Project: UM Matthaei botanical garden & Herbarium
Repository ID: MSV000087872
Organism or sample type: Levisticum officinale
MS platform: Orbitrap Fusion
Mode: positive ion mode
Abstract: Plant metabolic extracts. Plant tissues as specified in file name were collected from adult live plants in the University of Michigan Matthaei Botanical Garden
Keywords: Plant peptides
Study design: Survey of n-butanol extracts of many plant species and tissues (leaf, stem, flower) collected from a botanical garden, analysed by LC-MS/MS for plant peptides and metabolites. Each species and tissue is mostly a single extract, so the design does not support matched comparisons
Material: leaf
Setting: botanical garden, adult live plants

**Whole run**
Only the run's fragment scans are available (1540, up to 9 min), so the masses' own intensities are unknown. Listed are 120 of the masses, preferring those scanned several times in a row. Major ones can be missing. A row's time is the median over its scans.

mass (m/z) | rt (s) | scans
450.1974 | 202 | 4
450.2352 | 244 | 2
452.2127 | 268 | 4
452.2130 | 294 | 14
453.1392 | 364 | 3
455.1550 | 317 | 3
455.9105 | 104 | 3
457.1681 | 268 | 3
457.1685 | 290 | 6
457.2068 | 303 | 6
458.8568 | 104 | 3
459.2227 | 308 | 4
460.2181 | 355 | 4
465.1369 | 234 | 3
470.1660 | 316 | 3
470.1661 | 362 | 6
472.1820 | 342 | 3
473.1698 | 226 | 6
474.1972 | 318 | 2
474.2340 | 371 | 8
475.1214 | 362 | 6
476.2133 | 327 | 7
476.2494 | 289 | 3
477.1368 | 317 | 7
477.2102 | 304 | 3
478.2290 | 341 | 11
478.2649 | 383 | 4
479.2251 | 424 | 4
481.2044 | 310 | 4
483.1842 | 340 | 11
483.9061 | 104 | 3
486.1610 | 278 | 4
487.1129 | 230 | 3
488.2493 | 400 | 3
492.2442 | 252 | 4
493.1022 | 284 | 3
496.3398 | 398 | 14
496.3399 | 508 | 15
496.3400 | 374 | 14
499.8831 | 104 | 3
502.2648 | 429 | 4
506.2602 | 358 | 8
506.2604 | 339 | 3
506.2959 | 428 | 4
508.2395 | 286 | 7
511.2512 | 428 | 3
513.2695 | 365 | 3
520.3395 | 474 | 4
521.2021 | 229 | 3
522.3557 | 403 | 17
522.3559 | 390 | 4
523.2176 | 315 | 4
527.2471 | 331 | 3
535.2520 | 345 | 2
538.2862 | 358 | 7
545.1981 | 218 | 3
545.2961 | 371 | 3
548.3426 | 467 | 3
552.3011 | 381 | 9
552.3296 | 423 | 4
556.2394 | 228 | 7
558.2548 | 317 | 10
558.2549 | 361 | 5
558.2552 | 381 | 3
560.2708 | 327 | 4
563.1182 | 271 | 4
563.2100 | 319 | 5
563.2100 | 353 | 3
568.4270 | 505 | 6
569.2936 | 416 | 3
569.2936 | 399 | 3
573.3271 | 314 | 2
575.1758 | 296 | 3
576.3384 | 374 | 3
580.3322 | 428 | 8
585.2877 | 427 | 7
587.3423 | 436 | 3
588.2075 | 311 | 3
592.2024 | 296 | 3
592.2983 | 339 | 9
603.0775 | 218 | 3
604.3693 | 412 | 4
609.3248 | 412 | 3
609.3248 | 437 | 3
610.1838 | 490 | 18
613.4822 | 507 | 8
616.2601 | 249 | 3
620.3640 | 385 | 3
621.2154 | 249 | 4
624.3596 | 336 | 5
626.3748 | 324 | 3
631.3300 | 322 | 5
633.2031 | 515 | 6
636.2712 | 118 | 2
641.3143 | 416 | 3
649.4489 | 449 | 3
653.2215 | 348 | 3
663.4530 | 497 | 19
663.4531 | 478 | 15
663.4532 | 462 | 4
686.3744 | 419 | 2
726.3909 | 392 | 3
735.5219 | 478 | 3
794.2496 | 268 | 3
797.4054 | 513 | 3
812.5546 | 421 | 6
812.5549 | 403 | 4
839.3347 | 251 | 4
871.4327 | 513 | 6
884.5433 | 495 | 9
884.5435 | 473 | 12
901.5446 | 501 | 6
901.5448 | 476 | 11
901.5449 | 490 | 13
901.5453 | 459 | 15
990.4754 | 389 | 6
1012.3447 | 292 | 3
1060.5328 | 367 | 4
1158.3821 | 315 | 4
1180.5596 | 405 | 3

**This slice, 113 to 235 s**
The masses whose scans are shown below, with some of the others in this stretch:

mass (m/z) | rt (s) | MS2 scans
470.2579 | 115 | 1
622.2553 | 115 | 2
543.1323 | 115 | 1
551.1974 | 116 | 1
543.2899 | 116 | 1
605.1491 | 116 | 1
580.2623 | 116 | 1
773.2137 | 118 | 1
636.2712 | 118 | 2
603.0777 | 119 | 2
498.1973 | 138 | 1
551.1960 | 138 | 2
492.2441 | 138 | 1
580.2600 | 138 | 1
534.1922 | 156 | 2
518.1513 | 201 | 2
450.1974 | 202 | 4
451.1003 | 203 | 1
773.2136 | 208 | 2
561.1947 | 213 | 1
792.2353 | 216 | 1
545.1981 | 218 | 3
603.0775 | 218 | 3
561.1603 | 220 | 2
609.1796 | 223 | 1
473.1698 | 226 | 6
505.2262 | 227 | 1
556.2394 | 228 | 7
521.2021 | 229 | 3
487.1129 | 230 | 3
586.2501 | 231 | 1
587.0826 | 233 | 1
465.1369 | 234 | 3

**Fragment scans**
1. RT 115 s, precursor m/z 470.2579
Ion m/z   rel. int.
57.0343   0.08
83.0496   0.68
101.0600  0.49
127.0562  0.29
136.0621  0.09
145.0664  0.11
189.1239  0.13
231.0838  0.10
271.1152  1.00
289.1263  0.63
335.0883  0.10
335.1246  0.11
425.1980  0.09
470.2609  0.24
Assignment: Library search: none. No formula scored well. Low-mass fragments fit 136.0621 C5H6N5+, 101.0600 C5H9O2+, 83.0496 C5H7O+.

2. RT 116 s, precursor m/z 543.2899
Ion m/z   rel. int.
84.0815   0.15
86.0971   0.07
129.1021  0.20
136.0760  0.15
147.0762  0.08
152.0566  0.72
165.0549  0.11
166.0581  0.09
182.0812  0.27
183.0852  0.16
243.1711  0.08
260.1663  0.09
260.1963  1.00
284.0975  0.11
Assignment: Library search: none. No formula scored well. Low-mass fragments fit 147.0762 C5H11N2O3+, 136.0760 C8H10NO+, 129.1021 C6H13N2O+, 86.0971 C5H12N+, 84.0815 C5H10N+.

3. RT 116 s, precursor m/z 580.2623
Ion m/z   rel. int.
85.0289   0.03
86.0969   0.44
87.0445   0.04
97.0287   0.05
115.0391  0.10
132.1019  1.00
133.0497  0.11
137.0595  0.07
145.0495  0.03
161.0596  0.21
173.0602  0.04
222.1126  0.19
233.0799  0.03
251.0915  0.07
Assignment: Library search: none. Tentative formulas, best first: C25H42NO14+ 0.22. Low-mass fragments fit 133.0497 C5H9O4+, 132.1019 C6H14NO2+, 115.0391 C5H7O3+, 97.0287 C5H5O2+, 86.0969 C5H12N+. Possible markers: 86.0969 (leucine or isoleucine immonium).

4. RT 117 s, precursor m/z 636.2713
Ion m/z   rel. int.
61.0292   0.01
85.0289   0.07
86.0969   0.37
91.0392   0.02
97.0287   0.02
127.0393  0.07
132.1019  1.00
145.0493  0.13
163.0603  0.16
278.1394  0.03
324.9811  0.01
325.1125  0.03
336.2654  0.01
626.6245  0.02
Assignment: Ion formula probably C24H46NO18+. A better scan would help confirm this.
Assigned peaks: m/z 85.0289 C4H5O2+; m/z 127.0393 C6H7O3+; m/z 145.0493 C6H9O4+; m/z 163.0603 C6H11O5+

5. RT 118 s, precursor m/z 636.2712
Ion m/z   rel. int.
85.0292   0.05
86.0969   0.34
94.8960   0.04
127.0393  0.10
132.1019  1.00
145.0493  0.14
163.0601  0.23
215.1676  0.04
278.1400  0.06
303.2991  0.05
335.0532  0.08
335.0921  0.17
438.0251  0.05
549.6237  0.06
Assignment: Ion formula probably C24H46NO18+. A better scan would help confirm this.
Assigned peaks: m/z 85.0292 C4H5O2+; m/z 127.0393 C6H7O3+; m/z 145.0493 C6H9O4+; m/z 163.0601 C6H11O5+; m/z 278.1400 C15H20NO4+; m/z 335.0921 C20H15O5+

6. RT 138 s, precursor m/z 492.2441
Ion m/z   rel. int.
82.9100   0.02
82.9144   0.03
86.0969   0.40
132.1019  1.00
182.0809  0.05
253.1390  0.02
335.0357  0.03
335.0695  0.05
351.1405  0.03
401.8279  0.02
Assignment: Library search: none. Tentative formulas, best first: C22H38NO11+ 0.61. Low-mass fragments fit 132.1019 C6H14NO2+, 86.0969 C5H12N+. Possible markers: 86.0969 (leucine or isoleucine immonium).

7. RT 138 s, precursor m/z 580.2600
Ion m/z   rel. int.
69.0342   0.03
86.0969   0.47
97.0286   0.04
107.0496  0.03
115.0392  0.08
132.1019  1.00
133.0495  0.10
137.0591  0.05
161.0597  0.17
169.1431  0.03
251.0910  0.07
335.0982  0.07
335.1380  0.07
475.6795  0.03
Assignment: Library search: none. Tentative formulas, best first: C25H42NO14+ 0.89. Assuming C25H42NO14+: assigned product ions: 335.0982 C13H19O10+, 251.0910 C13H15O5+, 161.0597 C10H9O2+, 137.0591 C8H9O2+, 133.0495 C5H9O4+, 115.0392 C5H7O3+, 97.0286 C5H5O2+.

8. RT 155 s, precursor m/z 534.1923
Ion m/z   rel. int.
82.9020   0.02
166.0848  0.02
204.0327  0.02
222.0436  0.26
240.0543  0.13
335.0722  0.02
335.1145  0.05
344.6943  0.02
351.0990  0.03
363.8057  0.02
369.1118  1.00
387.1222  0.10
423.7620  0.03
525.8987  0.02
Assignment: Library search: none. Tentative formulas, best first: C28H33NNaO6S+ 0.15.

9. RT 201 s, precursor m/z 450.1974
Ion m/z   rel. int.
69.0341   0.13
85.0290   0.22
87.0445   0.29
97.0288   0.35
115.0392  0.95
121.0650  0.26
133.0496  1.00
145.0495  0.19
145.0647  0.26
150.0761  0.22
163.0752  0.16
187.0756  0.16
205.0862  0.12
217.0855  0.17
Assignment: Ion formula C19H32NO11+; adduct and structure open. Class: Phenols.
Assigned peaks: m/z 69.0341 C4H5O+; m/z 85.0290 C4H5O2+; m/z 87.0445 C4H7O2+; m/z 97.0288 C5H5O2+; m/z 115.0392 C5H7O3+; m/z 121.0650 C8H9O+; m/z 133.0496 C5H9O4+; m/z 145.0495 C6H9O4+; m/z 145.0647 C10H9O+; m/z 150.0761 C5H12NO4+; m/z 163.0752 C10H11O2+; m/z 187.0756 C12H11O2+; m/z 205.0862 C12H13O3+; m/z 217.0855 C13H13O3+

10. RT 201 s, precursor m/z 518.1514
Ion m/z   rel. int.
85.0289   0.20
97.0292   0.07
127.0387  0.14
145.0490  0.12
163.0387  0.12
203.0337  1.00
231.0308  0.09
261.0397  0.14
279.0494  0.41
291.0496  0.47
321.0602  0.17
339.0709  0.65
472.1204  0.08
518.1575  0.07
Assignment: Ion C21H28NO14+, likely [M+NH4]+ of C21H24O14; structure open.
Assigned peaks: m/z 85.0289 C4H5O2+; m/z 97.0292 C5H5O2+; m/z 127.0387 C6H7O3+; m/z 145.0490 C6H9O4+; m/z 163.0387 C9H7O3+; m/z 203.0337 C11H7O4+; m/z 261.0397 C13H9O6+; m/z 279.0494 C13H11O7+; m/z 291.0496 C14H11O7+; m/z 321.0602 C15H13O8+ (loss of C6H15NO6); m/z 339.0709 C15H15O9+ (loss of C6H13NO5)

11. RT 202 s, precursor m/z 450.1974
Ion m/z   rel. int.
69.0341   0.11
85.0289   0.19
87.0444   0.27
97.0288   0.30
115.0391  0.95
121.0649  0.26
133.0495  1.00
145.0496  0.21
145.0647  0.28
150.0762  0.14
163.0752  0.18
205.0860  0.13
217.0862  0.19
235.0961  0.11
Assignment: [M+NH4]+ of C19H28O11: osmanthuside H, OCC1(O)COC(OCC2OC(OCCc3ccc(O)cc3)C(O)C(O)C2O)C1O, or an isomer much like it. Class: Phenols.
Assigned peaks: m/z 69.0341 C4H5O+; m/z 85.0289 C4H5O2+; m/z 87.0444 C4H7O2+; m/z 97.0288 C5H5O2+; m/z 115.0391 C5H7O3+; m/z 121.0649 C8H9O+; m/z 133.0495 C5H9O4+; m/z 145.0496 C6H9O4+; m/z 145.0647 C10H9O+; m/z 150.0762 C5H12NO4+; m/z 163.0752 C10H11O2+; m/z 205.0860 C12H13O3+; m/z 217.0862 C13H13O3+; m/z 235.0961 C13H15O4+

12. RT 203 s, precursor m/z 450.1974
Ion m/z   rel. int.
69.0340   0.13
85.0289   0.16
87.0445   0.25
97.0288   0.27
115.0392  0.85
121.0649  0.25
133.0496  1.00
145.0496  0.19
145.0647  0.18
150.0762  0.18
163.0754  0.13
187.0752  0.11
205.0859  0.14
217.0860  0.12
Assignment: [M+NH4]+ of C19H28O11: osmanthuside H, OCC1(O)COC(OCC2OC(OCCc3ccc(O)cc3)C(O)C(O)C2O)C1O, or an isomer much like it. Class: Phenols.
Assigned peaks: m/z 69.0340 C4H5O+; m/z 85.0289 C4H5O2+; m/z 87.0445 C4H7O2+; m/z 97.0288 C5H5O2+; m/z 115.0392 C5H7O3+; m/z 121.0649 C8H9O+; m/z 133.0496 C5H9O4+; m/z 145.0496 C6H9O4+; m/z 145.0647 C10H9O+; m/z 150.0762 C5H12NO4+; m/z 163.0754 C10H11O2+; m/z 187.0752 C12H11O2+; m/z 205.0859 C12H13O3+; m/z 217.0860 C13H13O3+

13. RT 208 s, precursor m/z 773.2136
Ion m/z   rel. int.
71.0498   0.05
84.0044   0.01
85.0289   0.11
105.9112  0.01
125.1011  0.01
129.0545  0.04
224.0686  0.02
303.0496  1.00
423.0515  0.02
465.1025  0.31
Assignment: Ion C33H41O21+, likely [M+H]+ of C33H40O21; structure open. Class: Flavonoids.
Ranked candidates for C33H40O21 [M+H]+: CC1OC(OC2C(Oc3c(-c4ccc(O)c(O)c4)oc4cc(OC5OC(CO)C(O)C(O)C5O)cc(O)c4c3=O)OC(CO)C(O)C2O)C(O)C(O)C1O: 8%; CC1OC(OCC2OC(Oc3c(-c4ccc(O)cc4)oc4cc(O)c(OC5OC(CO)C(O)C(O)C5O)c(O)c4c3=O)C(O)C(O)C2O)C(O)C(O)C1O: 4%; CC1OC(OCC2OC(Oc3cc(O)c4c(=O)c(OC5OC(CO)C(O)C(O)C5O)c(-c5ccc(O)c(O)c5)oc4c3)C(O)C(O)C2O)C(O)C(O)C1O: 3%; other: 85%
Assigned peaks: m/z 71.0498 C4H7O+; m/z 85.0289 C4H5O2+; m/z 129.0545 C6H9O3+; m/z 303.0496 C15H11O7+; m/z 465.1025 C21H21O12+

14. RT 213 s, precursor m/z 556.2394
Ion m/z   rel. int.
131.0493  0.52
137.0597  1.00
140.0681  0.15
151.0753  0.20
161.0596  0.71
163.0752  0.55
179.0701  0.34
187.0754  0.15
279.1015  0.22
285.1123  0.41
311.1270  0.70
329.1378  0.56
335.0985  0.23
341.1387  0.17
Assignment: Tentatively COc1cc(C(OC2OC(CO)C(O)C(O)C2O)C(CO)Oc2ccc(C=CCO)cc2OC)ccc1O or a related isomer (C26H34O12, [M+NH4]+).
Assigned peaks: m/z 131.0493 C9H7O+; m/z 137.0597 C8H9O2+; m/z 151.0753 C9H11O2+; m/z 161.0596 C10H9O2+; m/z 163.0752 C10H11O2+; m/z 179.0701 C10H11O3+; m/z 187.0754 C12H11O2+; m/z 279.1015 C18H15O3+; m/z 285.1123 C17H17O4+; m/z 329.1378 C19H21O5+; m/z 335.0985 C13H19O10+

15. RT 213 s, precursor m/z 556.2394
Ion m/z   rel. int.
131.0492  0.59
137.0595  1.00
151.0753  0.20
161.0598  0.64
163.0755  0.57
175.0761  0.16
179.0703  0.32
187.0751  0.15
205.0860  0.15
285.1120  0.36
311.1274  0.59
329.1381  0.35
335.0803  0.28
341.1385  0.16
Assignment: Tentatively COc1cc(C(OC2OC(CO)C(O)C(O)C2O)C(CO)Oc2ccc(C=CCO)cc2OC)ccc1O or a related isomer (C26H34O12, [M+NH4]+).
Assigned peaks: m/z 131.0492 C9H7O+; m/z 137.0595 C8H9O2+; m/z 151.0753 C9H11O2+; m/z 161.0598 C10H9O2+; m/z 163.0755 C10H11O2+; m/z 175.0761 C11H11O2+; m/z 179.0703 C10H11O3+; m/z 187.0751 C12H11O2+; m/z 205.0860 C12H13O3+; m/z 285.1120 C17H17O4+; m/z 329.1381 C19H21O5+

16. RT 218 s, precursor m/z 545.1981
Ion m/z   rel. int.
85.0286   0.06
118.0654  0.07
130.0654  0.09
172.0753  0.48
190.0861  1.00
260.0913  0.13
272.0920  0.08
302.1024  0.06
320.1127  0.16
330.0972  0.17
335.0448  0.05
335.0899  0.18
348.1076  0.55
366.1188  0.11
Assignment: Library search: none. No formula scored well. Low-mass fragments fit 130.0654 C9H8N+, 118.0654 C8H8N+, 85.0286 C4H5O2+.

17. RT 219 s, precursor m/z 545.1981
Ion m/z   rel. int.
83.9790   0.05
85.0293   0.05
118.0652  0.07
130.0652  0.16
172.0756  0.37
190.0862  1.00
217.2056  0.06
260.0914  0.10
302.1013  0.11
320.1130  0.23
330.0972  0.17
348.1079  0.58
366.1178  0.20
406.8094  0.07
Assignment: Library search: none. No formula scored well. Low-mass fragments fit 130.0652 C9H8N+, 118.0652 C8H8N+. Possible markers: 130.0652 (indole methylene).

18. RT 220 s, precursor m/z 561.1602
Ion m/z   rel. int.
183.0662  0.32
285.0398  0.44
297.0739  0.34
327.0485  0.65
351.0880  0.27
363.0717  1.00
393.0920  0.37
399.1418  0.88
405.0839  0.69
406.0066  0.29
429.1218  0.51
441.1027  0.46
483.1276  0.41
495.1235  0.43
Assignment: Ion formula C27H29O13+; adduct and structure open. A better scan would help confirm this.

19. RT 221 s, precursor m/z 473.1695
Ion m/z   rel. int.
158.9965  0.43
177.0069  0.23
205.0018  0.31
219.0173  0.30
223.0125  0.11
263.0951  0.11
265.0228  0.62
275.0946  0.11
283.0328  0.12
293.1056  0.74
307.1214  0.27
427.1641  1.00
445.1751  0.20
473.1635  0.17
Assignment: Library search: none. No formula scored well. Neutral losses: CO to 445.1751, CH2O2 to 427.1641, C6H12O6 to 293.1056.

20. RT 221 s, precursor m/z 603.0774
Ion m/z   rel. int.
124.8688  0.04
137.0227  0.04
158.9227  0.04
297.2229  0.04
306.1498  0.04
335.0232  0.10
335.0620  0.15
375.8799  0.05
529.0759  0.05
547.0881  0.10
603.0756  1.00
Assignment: Ion formula probably C30H19O14+.

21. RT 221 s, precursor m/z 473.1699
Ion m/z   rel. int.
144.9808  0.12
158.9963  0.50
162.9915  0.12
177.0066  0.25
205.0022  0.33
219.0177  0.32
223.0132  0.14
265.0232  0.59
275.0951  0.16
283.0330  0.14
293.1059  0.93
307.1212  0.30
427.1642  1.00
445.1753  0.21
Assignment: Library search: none. Tentative formulas, best first: C19H29N4O8S+ 0.20. Neutral losses: CO to 445.1753, CH2O2 to 427.1642, C6H12O6 to 293.1059.

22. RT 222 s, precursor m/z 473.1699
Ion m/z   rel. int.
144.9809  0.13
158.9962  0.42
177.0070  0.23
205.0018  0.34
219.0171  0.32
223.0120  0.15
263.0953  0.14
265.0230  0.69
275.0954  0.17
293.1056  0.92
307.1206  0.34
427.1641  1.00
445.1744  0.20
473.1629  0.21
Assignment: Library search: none. No formula scored well. Neutral losses: CO to 445.1744, CH2O2 to 427.1641, C6H12O6 to 293.1056.

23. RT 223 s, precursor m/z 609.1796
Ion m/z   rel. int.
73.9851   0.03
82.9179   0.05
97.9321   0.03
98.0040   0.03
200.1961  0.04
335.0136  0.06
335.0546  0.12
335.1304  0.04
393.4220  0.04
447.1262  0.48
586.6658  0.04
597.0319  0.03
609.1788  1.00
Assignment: Ion formula probably C26H34NaO15+.
Assigned peaks: m/z 335.1304 C12H24NaO9+; m/z 447.1262 C20H24NaO10+ (loss of C6H10O5); m/z 609.1788 C26H34NaO15+ (precursor)

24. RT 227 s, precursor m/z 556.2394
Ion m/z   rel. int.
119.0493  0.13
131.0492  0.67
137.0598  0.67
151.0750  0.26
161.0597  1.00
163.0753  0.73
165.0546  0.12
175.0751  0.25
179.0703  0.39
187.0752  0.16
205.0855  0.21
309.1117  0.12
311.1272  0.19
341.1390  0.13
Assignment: Tentatively COc1cc(C(OC2OC(CO)C(O)C(O)C2O)C(CO)Oc2ccc(C=CCO)cc2OC)ccc1O or a related isomer (C26H34O12, [M+NH4]+).
Assigned peaks: m/z 119.0493 C8H7O+; m/z 131.0492 C9H7O+; m/z 137.0598 C8H9O2+; m/z 151.0750 C9H11O2+; m/z 161.0597 C10H9O2+; m/z 163.0753 C10H11O2+; m/z 165.0546 C9H9O3+; m/z 175.0751 C11H11O2+; m/z 179.0703 C10H11O3+; m/z 187.0752 C12H11O2+; m/z 205.0855 C12H13O3+

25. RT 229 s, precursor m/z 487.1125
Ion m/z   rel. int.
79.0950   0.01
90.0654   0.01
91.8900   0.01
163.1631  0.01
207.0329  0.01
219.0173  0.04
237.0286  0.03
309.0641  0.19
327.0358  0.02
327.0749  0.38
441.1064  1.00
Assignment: Likely metal adduct ion.

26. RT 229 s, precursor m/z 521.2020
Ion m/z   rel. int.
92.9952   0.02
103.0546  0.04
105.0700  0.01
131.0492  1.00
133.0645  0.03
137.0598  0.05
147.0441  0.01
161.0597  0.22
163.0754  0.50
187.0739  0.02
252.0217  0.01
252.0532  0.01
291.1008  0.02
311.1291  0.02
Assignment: This mass peaks at the same time as that of scan 14, and the two masses fit one molecule, C26H34O12, as [M+NH4]+ there and [M+H-H2O]+ here. That would make the ion C26H33O11+.
Assigned peaks: m/z 131.0492 C9H7O+; m/z 137.0598 C8H9O2+; m/z 161.0597 C10H9O2+; m/z 163.0754 C10H11O2+

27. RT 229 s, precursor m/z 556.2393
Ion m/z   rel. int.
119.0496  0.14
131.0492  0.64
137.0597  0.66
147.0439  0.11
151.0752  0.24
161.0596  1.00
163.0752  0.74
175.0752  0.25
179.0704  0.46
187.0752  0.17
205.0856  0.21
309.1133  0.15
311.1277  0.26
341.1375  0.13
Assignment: Tentatively COc1cc(C(OC2OC(CO)C(O)C(O)C2O)C(CO)Oc2ccc(C=CCO)cc2OC)ccc1O or a related isomer (C26H34O12, [M+NH4]+).
Assigned peaks: m/z 119.0496 C8H7O+; m/z 131.0492 C9H7O+; m/z 137.0597 C8H9O2+; m/z 147.0439 C9H7O2+; m/z 151.0752 C9H11O2+; m/z 161.0596 C10H9O2+; m/z 163.0752 C10H11O2+; m/z 175.0752 C11H11O2+; m/z 179.0704 C10H11O3+; m/z 187.0752 C12H11O2+; m/z 205.0856 C12H13O3+

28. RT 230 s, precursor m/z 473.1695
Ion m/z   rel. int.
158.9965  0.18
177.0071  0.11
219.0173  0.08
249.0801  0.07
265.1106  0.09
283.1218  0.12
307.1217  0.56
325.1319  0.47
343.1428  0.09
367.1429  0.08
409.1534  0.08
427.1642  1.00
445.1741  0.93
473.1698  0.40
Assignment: Likely metal adduct ion.

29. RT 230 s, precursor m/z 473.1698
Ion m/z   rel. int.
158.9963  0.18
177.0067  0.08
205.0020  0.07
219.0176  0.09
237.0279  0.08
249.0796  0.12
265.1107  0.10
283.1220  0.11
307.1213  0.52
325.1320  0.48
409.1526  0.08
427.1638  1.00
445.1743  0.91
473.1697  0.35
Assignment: Likely metal adduct ion.

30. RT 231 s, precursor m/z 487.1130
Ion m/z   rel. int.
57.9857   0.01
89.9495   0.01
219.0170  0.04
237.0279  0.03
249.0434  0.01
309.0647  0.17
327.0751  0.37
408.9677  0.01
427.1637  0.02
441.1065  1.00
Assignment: Likely metal adduct ion.

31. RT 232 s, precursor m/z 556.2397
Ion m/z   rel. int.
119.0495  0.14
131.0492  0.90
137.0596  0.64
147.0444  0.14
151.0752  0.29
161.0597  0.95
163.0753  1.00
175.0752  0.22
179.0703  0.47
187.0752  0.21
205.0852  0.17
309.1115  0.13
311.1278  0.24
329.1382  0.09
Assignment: Tentatively COc1cc(C(OC2OC(CO)C(O)C(O)C2O)C(CO)Oc2ccc(C=CCO)cc2OC)ccc1O or a related isomer (C26H34O12, [M+NH4]+).
Assigned peaks: m/z 119.0495 C8H7O+; m/z 131.0492 C9H7O+; m/z 137.0596 C8H9O2+; m/z 147.0444 C9H7O2+; m/z 151.0752 C9H11O2+; m/z 161.0597 C10H9O2+; m/z 163.0753 C10H11O2+; m/z 175.0752 C11H11O2+; m/z 179.0703 C10H11O3+; m/z 187.0752 C12H11O2+; m/z 205.0852 C12H13O3+; m/z 329.1382 C19H21O5+

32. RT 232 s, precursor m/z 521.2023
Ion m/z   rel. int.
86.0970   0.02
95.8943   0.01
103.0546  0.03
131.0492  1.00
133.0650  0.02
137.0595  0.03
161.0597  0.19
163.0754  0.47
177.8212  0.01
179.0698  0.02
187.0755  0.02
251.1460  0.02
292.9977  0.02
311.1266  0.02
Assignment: This mass peaks at the same time as that of scan 14, and together they fit one molecule, C26H34O12, as [M+NH4]+ there and [M+H-H2O]+ here. So this ion is probably C26H33O11+.
Assigned peaks: m/z 131.0492 C9H7O+; m/z 161.0597 C10H9O2+; m/z 163.0754 C10H11O2+

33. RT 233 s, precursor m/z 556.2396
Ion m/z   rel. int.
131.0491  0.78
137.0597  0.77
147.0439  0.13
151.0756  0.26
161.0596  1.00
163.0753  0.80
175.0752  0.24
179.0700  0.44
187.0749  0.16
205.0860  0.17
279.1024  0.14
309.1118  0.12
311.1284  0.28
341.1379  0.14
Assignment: Tentatively COc1cc(C(OC2OC(CO)C(O)C(O)C2O)C(CO)Oc2ccc(C=CCO)cc2OC)ccc1O or a related isomer (C26H34O12, [M+NH4]+).
Assigned peaks: m/z 131.0491 C9H7O+; m/z 137.0597 C8H9O2+; m/z 147.0439 C9H7O2+; m/z 151.0756 C9H11O2+; m/z 161.0596 C10H9O2+; m/z 163.0753 C10H11O2+; m/z 175.0752 C11H11O2+; m/z 179.0700 C10H11O3+; m/z 187.0749 C12H11O2+; m/z 205.0860 C12H13O3+; m/z 279.1024 C18H15O3+

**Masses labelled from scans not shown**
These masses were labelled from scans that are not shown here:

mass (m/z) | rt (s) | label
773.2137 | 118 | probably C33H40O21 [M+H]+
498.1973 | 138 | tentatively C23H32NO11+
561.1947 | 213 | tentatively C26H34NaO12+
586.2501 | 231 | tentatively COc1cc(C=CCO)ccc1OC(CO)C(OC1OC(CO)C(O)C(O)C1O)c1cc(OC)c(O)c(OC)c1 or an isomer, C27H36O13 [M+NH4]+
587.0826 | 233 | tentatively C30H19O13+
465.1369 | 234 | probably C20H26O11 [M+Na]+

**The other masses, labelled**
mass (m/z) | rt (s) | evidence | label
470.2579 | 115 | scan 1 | unassigned
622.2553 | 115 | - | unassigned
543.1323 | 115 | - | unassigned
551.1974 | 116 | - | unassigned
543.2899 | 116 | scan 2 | unassigned
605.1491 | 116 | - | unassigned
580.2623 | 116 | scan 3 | unassigned
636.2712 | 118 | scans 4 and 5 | tentatively C24H46NO18+
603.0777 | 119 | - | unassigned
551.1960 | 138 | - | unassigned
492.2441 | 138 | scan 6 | unassigned
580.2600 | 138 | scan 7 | unassigned
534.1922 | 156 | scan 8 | unassigned
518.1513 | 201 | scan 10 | probably C21H24O14 [M+NH4]+
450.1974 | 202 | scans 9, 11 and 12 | osmanthuside H or an isomer, C19H28O11 [M+NH4]+
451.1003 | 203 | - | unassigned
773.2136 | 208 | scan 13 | probably C33H40O21 [M+H]+
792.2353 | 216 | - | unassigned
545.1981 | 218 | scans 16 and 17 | unassigned
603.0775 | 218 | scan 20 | tentatively C30H19O14+
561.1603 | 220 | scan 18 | probably C27H29O13+
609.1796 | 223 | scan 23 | tentatively C26H34NaO15+
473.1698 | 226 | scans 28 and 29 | probably a metal adduct ion
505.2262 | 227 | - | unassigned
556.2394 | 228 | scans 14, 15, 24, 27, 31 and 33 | tentatively COc1cc(C(OC2OC(CO)C(O)C(O)C2O)C(CO)Oc2ccc(C=CCO)cc2OC)ccc1O or an isomer, C26H34O12 [M+NH4]+
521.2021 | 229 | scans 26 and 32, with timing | probably [M+H-H2O]+ of the molecule that gives 556.2394 (C26H34O12)
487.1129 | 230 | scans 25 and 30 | probably a metal adduct ion

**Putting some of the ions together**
- At 228 s, 2 masses probably come from one molecule, tentatively COc1cc(C(OC2OC(CO)C(O)C(O)C2O)C(CO)Oc2ccc(C=CCO)cc2OC)ccc1O or an isomer (C26H34O12): 556.2394 [M+NH4]+ and 521.2021 [M+H-H2O]+.